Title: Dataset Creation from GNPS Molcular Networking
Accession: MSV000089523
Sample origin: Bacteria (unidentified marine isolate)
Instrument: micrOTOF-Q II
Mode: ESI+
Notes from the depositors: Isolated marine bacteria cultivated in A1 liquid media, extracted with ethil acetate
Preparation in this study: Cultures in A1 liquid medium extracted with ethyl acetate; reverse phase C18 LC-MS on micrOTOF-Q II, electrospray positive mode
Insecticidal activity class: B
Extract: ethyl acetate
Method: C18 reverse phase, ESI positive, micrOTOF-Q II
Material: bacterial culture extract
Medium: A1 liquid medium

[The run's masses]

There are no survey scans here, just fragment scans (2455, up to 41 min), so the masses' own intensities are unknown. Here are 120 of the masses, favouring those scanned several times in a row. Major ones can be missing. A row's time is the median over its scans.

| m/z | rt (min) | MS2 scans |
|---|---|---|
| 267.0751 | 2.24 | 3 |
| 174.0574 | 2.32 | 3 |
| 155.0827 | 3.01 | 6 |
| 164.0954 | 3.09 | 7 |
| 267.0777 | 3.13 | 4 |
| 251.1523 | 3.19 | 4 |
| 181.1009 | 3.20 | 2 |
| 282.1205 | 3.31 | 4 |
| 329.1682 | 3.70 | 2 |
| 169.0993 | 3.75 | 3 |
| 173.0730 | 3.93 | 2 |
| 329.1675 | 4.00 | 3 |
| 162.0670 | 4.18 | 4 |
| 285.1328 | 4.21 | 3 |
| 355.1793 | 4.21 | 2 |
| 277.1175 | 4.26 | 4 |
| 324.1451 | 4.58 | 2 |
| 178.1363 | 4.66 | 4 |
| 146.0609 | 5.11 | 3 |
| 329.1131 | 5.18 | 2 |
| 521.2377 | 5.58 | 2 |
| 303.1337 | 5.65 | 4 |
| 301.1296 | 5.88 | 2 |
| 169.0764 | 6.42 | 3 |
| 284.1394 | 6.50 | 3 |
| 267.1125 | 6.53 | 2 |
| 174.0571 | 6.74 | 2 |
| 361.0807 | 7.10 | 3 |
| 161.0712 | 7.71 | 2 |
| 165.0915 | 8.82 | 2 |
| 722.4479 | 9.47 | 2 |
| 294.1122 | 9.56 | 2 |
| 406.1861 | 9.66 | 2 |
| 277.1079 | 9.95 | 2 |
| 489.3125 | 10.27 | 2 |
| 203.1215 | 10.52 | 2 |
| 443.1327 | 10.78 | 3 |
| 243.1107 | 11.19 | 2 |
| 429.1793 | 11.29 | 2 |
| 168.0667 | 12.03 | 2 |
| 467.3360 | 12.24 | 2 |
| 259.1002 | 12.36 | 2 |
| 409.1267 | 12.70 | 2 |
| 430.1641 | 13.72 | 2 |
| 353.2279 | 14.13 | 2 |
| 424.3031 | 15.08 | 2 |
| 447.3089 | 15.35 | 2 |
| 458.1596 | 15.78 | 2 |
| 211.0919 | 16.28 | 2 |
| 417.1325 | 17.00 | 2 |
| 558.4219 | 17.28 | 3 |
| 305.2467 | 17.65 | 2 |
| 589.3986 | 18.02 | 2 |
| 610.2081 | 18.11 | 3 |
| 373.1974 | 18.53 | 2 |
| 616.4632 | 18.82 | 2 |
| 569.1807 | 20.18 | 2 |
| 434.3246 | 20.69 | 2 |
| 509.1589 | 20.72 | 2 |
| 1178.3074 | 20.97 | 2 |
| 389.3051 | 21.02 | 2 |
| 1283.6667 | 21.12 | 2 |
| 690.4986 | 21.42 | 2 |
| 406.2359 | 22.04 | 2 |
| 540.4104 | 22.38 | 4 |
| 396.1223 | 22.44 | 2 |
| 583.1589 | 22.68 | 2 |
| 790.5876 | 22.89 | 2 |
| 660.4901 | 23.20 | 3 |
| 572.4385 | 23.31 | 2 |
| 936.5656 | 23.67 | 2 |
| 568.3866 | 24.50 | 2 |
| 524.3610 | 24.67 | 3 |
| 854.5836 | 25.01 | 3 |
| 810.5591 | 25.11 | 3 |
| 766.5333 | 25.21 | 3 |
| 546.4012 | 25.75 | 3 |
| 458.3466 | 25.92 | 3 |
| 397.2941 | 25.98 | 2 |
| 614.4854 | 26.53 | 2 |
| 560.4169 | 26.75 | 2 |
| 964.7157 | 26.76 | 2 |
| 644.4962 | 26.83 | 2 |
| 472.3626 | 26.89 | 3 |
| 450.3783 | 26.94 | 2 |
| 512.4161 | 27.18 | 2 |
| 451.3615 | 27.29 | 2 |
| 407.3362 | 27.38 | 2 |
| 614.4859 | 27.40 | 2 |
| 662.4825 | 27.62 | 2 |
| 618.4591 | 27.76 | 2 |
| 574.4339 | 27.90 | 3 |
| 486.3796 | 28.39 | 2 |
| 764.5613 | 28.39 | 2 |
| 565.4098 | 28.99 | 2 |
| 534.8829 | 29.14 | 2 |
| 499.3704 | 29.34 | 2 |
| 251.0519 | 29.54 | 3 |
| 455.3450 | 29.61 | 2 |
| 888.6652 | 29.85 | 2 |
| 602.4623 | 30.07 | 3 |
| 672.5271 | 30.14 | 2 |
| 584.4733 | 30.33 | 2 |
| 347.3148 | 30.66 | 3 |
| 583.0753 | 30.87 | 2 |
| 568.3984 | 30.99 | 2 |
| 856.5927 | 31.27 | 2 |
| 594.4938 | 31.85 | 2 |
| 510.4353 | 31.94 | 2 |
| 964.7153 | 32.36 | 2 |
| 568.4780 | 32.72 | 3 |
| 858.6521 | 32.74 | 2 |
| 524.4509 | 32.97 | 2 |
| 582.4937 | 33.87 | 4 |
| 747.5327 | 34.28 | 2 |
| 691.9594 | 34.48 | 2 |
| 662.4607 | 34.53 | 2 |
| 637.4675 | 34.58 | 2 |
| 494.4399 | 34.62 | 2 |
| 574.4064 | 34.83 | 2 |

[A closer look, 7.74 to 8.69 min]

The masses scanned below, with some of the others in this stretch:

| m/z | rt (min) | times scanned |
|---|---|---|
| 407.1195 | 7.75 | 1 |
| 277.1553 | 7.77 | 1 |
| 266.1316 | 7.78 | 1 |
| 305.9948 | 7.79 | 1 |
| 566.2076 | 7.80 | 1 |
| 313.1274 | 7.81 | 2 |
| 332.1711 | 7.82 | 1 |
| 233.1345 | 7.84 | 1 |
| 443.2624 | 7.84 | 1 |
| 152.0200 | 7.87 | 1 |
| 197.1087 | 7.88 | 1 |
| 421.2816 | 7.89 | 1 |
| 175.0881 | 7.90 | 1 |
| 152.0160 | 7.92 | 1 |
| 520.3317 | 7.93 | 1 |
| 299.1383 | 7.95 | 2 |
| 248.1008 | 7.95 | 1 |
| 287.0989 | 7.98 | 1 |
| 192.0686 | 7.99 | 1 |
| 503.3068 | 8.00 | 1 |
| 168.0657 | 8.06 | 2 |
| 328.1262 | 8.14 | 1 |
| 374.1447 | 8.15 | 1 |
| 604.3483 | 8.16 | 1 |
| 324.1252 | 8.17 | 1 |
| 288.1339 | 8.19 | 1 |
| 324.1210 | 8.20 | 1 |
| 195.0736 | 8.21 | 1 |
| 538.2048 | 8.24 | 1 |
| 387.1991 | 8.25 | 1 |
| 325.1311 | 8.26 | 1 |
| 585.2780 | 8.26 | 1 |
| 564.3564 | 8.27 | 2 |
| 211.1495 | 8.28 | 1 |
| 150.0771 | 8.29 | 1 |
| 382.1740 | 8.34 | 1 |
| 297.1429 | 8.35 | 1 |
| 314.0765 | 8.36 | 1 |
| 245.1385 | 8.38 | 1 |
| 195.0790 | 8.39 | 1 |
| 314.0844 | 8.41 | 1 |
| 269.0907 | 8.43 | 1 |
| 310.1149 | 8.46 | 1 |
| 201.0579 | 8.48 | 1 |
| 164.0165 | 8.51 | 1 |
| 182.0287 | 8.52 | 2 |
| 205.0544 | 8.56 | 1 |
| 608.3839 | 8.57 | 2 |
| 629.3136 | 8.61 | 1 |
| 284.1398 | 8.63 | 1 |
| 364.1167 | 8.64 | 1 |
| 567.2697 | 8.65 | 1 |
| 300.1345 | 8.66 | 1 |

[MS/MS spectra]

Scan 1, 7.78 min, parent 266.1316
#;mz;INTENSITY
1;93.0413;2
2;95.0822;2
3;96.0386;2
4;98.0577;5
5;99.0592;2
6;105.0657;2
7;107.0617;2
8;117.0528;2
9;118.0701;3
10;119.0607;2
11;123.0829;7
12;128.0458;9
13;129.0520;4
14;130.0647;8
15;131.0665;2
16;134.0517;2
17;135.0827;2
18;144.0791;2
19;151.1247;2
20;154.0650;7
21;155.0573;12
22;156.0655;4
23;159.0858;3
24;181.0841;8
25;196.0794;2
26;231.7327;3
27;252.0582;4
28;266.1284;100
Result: Low-mass fragments fit 130.0647 C9H8N+, 117.0528 C5H9O3+.

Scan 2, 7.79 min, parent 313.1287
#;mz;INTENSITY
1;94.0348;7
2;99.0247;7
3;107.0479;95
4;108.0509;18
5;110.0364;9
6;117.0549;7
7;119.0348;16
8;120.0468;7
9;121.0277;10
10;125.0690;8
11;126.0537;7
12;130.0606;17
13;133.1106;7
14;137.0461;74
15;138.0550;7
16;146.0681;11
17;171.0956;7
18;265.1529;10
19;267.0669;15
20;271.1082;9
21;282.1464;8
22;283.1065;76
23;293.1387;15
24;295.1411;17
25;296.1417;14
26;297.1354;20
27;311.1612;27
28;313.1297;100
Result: Formula candidates: C16H17N4O3+, score 0.12.

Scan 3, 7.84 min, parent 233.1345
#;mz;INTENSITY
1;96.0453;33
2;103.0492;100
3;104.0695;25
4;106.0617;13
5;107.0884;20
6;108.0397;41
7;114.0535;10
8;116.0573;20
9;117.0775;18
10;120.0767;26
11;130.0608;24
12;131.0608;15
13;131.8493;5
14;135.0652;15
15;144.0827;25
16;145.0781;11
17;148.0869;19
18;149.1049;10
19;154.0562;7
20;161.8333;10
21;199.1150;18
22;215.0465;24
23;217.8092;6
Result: No annotation.

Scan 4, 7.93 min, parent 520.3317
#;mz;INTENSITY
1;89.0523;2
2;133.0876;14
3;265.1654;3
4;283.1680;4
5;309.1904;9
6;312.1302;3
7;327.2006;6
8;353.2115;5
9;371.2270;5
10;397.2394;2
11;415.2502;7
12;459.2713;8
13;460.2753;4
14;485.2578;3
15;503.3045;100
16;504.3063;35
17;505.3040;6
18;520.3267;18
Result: Likely undecaethylene glycol, OCCOCCOCCOCCOCCOCCOCCOCCOCCOCCOCCO (C22H46O12, [M+NH4]+).
Candidates for C22H46O12 [M+NH4]+, with the chance of each:
- undecaethylene glycol, OCCOCCOCCOCCOCCOCCOCCOCCOCCOCCOCCO, p=81%
- not listed, p=19%
Assigned peaks:
- 283.1680 = C19H23O2+
- 327.2006 = C14H31O8+ (piece *OCCOCCOCCOCCOCCOCCOCCO)
- 371.2270 = C16H35O9+ (piece *OCCOCCOCCOCCOCCOCCOCCOCCO)
- 415.2502 = C18H39O10+ (piece *OCCOCCOCCOCCOCCOCCOCCOCCOCCO)
- 503.3045 = C22H47O12+ (loss of NH3)
- 520.3267 = precursor

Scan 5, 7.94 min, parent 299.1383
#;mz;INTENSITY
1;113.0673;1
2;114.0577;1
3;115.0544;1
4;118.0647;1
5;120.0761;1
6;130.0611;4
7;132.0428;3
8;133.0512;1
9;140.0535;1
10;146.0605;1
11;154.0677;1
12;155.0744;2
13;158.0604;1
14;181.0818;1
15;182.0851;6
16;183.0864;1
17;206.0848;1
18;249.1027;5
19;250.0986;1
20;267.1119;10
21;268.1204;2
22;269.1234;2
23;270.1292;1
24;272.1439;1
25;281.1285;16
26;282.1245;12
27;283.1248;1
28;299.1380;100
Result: Ion C17H19N2O3+, likely [M+H]+ of C17H18N2O3; structure open.
Assigned peaks:
- 132.0428 = C8H6NO+ (loss of C9H13NO2)
- 146.0605 = C9H8NO+ (loss of C8H11NO2)
- 249.1027 = C16H13N2O+
- 267.1119 = C16H15N2O2+ (loss of CH4O)
- 281.1285 = C17H17N2O2+ (loss of H2O)
- 299.1380 = precursor

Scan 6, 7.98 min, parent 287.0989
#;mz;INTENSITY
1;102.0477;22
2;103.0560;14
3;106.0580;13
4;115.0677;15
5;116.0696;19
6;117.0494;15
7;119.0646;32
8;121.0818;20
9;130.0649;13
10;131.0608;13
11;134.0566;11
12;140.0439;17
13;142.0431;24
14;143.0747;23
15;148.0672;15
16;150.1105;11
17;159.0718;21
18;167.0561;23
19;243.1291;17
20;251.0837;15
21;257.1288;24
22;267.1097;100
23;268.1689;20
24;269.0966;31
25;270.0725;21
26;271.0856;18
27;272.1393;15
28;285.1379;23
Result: Mass differences fit NH3 to 270.0725. Low-mass fragments fit 150.1105 C6H16NO3+, 130.0649 C9H8N+, 116.0696 C5H10NO2+.

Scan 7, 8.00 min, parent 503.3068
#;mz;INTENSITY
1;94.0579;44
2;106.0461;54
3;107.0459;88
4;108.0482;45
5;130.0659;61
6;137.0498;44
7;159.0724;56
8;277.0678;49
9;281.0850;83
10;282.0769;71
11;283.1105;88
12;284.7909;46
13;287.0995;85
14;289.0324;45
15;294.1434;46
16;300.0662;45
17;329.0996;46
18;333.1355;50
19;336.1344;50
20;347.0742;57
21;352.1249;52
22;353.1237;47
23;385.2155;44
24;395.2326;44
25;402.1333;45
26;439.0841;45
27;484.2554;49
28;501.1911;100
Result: Comes out with scan 4, and the two masses fit one molecule, C22H46O12, as [M+NH4]+ there and [M+H]+ here. The ion is then C22H47O12+.

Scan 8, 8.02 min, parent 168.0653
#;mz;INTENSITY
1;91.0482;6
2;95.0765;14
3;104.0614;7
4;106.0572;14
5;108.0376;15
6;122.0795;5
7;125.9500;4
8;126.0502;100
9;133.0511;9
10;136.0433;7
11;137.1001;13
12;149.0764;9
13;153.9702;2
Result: Tentative composition C8H10NO3+. Some main peaks are unassigned, so the spectrum may be mixed.

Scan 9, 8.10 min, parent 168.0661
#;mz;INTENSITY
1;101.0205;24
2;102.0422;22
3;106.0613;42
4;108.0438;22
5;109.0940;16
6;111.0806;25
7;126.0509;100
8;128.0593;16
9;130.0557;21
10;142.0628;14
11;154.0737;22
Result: Ion C8H10NO3+, likely [M+H]+ of C8H9NO3; structure open. Some main peaks are unassigned, so the spectrum may be mixed.

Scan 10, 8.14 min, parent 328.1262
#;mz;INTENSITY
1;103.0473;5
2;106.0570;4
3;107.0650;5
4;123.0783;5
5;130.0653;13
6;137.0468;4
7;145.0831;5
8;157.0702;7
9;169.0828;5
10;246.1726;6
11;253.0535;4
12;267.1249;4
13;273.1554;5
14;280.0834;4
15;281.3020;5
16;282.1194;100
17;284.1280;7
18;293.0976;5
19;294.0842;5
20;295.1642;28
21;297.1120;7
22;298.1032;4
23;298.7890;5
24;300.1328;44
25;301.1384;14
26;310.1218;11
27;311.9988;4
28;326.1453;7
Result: Formula candidates: C15H20F2N3OS+, score 0.55; C17H18N3O4+, score 0.14. The first would be C15H19F2N3OS as [M+H]+. If C15H20F2N3OS+: assigned product ions: 300.1328 C14H20F2N3S+, 294.0842 C14H14F2N3S+, 169.0828 C10H11F2+, 145.0831 C8H11F2+, 107.0650 C5H9F2+.

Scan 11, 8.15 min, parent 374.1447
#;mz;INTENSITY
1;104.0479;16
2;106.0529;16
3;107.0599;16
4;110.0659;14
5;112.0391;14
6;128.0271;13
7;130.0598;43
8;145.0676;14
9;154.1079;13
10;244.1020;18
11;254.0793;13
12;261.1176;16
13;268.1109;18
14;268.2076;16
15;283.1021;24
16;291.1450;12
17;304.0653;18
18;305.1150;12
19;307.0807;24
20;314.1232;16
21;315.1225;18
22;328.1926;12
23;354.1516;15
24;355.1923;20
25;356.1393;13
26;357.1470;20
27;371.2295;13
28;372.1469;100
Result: Mass differences fit C2H4O2 to 314.1232. Low-mass fragments fit 112.0391 C5H6NO2+.

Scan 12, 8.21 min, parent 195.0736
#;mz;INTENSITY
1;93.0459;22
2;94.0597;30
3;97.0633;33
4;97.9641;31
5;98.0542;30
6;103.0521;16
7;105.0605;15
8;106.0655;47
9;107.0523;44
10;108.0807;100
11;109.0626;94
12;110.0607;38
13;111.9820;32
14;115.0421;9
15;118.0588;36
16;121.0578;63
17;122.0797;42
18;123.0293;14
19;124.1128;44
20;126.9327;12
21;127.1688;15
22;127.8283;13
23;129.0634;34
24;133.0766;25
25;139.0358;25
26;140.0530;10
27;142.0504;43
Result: Low-mass fragments fit 122.0797 C4H12NO3+.

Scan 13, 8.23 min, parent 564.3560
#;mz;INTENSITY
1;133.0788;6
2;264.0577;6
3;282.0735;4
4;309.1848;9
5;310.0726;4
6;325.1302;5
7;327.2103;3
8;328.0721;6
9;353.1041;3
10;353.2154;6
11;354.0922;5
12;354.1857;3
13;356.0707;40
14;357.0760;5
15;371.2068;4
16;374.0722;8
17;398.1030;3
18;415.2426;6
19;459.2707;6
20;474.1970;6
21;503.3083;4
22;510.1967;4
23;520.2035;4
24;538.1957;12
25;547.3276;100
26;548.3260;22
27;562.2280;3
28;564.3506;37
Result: Tentative composition C24H54NO13+. This scan alone may not settle the call.
Assigned peaks:
- 264.0577 = C5H14NO11+
- 309.1848 = C21H25O2+
- 503.3083 = C22H47O12+ (loss of C2H7NO)
- 547.3276 = C24H51O13+ (loss of NH3)
- 548.3260 = C23H50NO13+ (loss of CH4)
- 564.3506 = precursor

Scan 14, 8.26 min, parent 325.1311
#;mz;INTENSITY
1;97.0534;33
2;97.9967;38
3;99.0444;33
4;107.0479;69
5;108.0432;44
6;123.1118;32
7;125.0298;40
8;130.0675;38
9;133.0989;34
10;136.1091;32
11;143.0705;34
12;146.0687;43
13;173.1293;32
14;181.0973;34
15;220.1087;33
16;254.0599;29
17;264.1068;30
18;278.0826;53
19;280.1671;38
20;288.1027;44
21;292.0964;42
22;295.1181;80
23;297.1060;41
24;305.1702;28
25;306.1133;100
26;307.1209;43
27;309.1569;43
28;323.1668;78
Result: Mass differences fit H2O to 307.1209, CH2O to 295.1181.

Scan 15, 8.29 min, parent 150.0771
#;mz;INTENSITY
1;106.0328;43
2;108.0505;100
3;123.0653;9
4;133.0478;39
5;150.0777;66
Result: Tentative composition C6H8N5+. Some main peaks are unassigned, so the spectrum may be mixed.

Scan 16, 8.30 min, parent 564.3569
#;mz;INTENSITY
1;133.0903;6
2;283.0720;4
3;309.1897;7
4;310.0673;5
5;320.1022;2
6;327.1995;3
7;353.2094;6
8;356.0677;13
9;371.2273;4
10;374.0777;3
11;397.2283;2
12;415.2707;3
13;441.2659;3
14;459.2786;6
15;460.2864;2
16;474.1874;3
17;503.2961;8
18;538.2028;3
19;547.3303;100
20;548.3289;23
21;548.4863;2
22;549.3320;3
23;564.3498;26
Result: Composition C24H54NO13+; not identified further.
Assigned peaks:
- 309.1897 = C14H29O7+
- 459.2786 = C20H43O11+ (loss of C4H11NO2)
- 547.3303 = C24H51O13+ (loss of NH3)
- 548.3289 = C23H50NO13+ (loss of CH4)
- 564.3498 = precursor

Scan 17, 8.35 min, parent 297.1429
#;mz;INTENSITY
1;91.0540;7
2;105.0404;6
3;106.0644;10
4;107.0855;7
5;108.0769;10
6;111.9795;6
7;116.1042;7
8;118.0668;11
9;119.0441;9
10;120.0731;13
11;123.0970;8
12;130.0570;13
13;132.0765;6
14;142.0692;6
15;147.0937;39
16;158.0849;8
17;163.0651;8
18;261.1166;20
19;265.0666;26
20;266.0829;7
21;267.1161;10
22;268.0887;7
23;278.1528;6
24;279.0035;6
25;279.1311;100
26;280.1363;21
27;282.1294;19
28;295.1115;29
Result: Mass differences fit H2O to 279.1311. Low-mass fragments fit 107.0855 C8H11+.

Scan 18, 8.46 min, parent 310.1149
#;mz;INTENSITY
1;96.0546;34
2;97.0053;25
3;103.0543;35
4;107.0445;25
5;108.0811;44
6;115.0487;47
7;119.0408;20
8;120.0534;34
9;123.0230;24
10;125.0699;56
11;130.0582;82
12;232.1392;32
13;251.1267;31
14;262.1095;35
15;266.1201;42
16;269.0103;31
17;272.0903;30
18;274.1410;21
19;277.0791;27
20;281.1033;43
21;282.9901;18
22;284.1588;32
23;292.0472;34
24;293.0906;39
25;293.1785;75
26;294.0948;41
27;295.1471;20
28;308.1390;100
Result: Mass differences fit CH4S to 262.1095. Low-mass fragments fit 108.0811 C7H10N+, 103.0543 C8H7+.

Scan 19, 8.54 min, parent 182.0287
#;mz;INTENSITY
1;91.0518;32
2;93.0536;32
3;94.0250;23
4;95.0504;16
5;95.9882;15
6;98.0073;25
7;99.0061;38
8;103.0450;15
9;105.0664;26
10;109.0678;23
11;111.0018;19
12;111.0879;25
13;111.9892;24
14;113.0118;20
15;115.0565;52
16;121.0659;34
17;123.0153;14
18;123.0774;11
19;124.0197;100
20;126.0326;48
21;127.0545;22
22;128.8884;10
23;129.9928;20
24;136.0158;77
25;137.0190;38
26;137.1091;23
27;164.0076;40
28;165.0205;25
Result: Low-mass fragments fit 95.0504 C6H7O+.

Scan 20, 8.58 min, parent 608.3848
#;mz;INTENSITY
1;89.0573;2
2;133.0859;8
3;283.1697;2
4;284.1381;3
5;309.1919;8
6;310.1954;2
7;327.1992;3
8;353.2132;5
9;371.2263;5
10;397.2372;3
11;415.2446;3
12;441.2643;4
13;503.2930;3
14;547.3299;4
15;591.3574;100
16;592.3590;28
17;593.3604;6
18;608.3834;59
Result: Likely HO-PEG13-OH, OCCOCCOCCOCCOCCOCCOCCOCCOCCOCCOCCOCCOCCO (C26H54O14, [M+NH4]+).
Candidates for C26H54O14 [M+NH4]+, with the chance of each:
- HO-PEG13-OH, OCCOCCOCCOCCOCCOCCOCCOCCOCCOCCOCCOCCOCCO, p=75%
- not listed, p=25%
Assigned peaks:
- 133.0859 = C6H13O3+ (piece *CCOCCOCCO)
- 371.2263 = C16H35O9+ (piece *OCCOCCOCCOCCOCCOCCOCCOCCO)
- 547.3299 = C24H51O13+ (piece *OCCOCCOCCOCCOCCOCCOCCOCCOCCOCCOCCOCCO)
- 591.3574 = C26H55O14+ (loss of NH3)
- 608.3834 = precursor

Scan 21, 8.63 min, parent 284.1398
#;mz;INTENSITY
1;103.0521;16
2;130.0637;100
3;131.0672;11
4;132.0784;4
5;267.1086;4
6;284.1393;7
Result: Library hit: cyclo(L-Trp-L-Pro); C16H17N3O2; [M+H]+; O=C1NC(Cc2c[nH]c3ccccc23)C(=O)N2CCCC12.
Assigned peaks:
- 103.0521 = C8H7+ (loss of C8H11N3O2)
- 130.0637 = C9H8N+ indolylmethyl (quinolinium)
- 284.1393 = precursor

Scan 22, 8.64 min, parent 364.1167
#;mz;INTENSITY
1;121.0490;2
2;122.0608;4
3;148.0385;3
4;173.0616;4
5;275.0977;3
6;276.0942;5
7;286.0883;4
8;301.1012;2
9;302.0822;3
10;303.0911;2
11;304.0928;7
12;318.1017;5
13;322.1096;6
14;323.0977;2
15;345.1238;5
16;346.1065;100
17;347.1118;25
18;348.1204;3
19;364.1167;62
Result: Tentative composition C21H18NO5+.
Assigned peaks:
- 304.0928 = C19H14NO3+ (loss of C2H4O2)
- 346.1065 = C21H16NO4+ (loss of H2O)
- 364.1167 = precursor

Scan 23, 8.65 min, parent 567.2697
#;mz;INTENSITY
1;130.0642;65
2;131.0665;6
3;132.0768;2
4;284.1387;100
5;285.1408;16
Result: Comes out with scan 21, and the two masses fit one molecule, C16H17N3O2, as [M+H]+ there and [2M+H]+ here. That would make the ion C32H35N6O4+.
Assigned peaks:
- 130.0642 = C9H8N+
- 284.1387 = C16H18N3O2+

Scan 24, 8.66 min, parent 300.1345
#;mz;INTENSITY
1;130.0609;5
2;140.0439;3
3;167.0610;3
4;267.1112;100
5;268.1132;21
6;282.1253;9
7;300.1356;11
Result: Ion C16H18N3O3+, likely [M+H]+ of C16H17N3O3; structure open.

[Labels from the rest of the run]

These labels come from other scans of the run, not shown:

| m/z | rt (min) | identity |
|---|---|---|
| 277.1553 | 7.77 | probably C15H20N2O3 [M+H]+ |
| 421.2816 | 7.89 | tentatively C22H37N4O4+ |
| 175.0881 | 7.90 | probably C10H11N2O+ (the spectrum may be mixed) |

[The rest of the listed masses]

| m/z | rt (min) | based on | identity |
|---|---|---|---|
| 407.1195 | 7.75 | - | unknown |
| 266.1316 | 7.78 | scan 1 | unknown |
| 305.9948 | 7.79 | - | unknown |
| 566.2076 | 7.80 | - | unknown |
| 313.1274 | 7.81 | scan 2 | unknown |
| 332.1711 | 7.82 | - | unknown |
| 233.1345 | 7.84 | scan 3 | unknown |
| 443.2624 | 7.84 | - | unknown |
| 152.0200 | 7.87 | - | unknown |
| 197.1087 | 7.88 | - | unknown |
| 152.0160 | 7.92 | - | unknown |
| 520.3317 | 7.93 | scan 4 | likely undecaethylene glycol, C22H46O12 [M+NH4]+, usually a lab contaminant |
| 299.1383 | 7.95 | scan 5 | probably C17H18N2O3 [M+H]+ |
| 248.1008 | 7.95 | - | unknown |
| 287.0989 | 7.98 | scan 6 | unknown |
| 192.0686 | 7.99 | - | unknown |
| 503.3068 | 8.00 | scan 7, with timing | probably [M+H]+ of the molecule that gives 520.3317 (likely undecaethylene glycol), usually a lab contaminant |
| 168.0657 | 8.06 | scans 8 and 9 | probably C8H9NO3 [M+H]+ (the spectrum may be mixed) |
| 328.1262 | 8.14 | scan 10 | unknown |
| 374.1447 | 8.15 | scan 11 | unknown |
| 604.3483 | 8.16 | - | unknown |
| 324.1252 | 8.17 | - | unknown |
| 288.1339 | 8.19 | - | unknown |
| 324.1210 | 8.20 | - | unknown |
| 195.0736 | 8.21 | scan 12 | unknown |
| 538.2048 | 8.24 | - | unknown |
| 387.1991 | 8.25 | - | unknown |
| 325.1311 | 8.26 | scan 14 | unknown |
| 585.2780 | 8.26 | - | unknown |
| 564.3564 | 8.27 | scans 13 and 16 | tentatively C24H54NO13+, in a PEG-type series, so probably a contaminant |
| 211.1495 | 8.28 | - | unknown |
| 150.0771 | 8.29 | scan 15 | tentatively C6H8N5+ (the spectrum may be mixed) |
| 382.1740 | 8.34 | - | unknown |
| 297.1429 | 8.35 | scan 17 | unknown |
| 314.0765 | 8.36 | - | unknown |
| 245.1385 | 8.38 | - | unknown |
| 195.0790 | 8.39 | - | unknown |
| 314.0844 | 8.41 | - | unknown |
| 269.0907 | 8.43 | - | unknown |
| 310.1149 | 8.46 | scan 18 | unknown |
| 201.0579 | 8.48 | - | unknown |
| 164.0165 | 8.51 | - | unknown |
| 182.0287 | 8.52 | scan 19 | unknown |
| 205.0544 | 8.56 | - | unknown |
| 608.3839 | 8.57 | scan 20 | likely HO-PEG13-OH, C26H54O14 [M+NH4]+, usually a lab contaminant |
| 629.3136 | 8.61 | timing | probably [M+K]+ of the molecule that gives 608.3839 (likely HO-PEG13-OH), usually a lab contaminant |
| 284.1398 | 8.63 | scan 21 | putatively cyclo(L-Trp-L-Pro), C16H17N3O2 [M+H]+ |
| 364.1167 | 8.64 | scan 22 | tentatively C21H18NO5+ |
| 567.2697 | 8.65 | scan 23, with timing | probably [2M+H]+ of the molecule that gives 284.1398 (putatively cyclo(L-Trp-L-Pro)) |
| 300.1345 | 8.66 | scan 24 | probably C16H17N3O3 [M+H]+ |

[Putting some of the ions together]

- At 7.93 min, 2 masses probably come from one molecule, likely undecaethylene glycol (C22H46O12), usually a lab contaminant: 520.3317 [M+NH4]+ and 503.3068 [M+H]+.
- At 8.57 min, 2 masses probably come from one molecule, likely HO-PEG13-OH (C26H54O14), usually a lab contaminant: 608.3839 [M+NH4]+ and 629.3136 [M+K]+.
- At 8.63 min, 2 masses probably come from one molecule, putatively cyclo(L-Trp-L-Pro) (C16H17N3O2): 284.1398 [M+H]+ and 567.2697 [2M+H]+.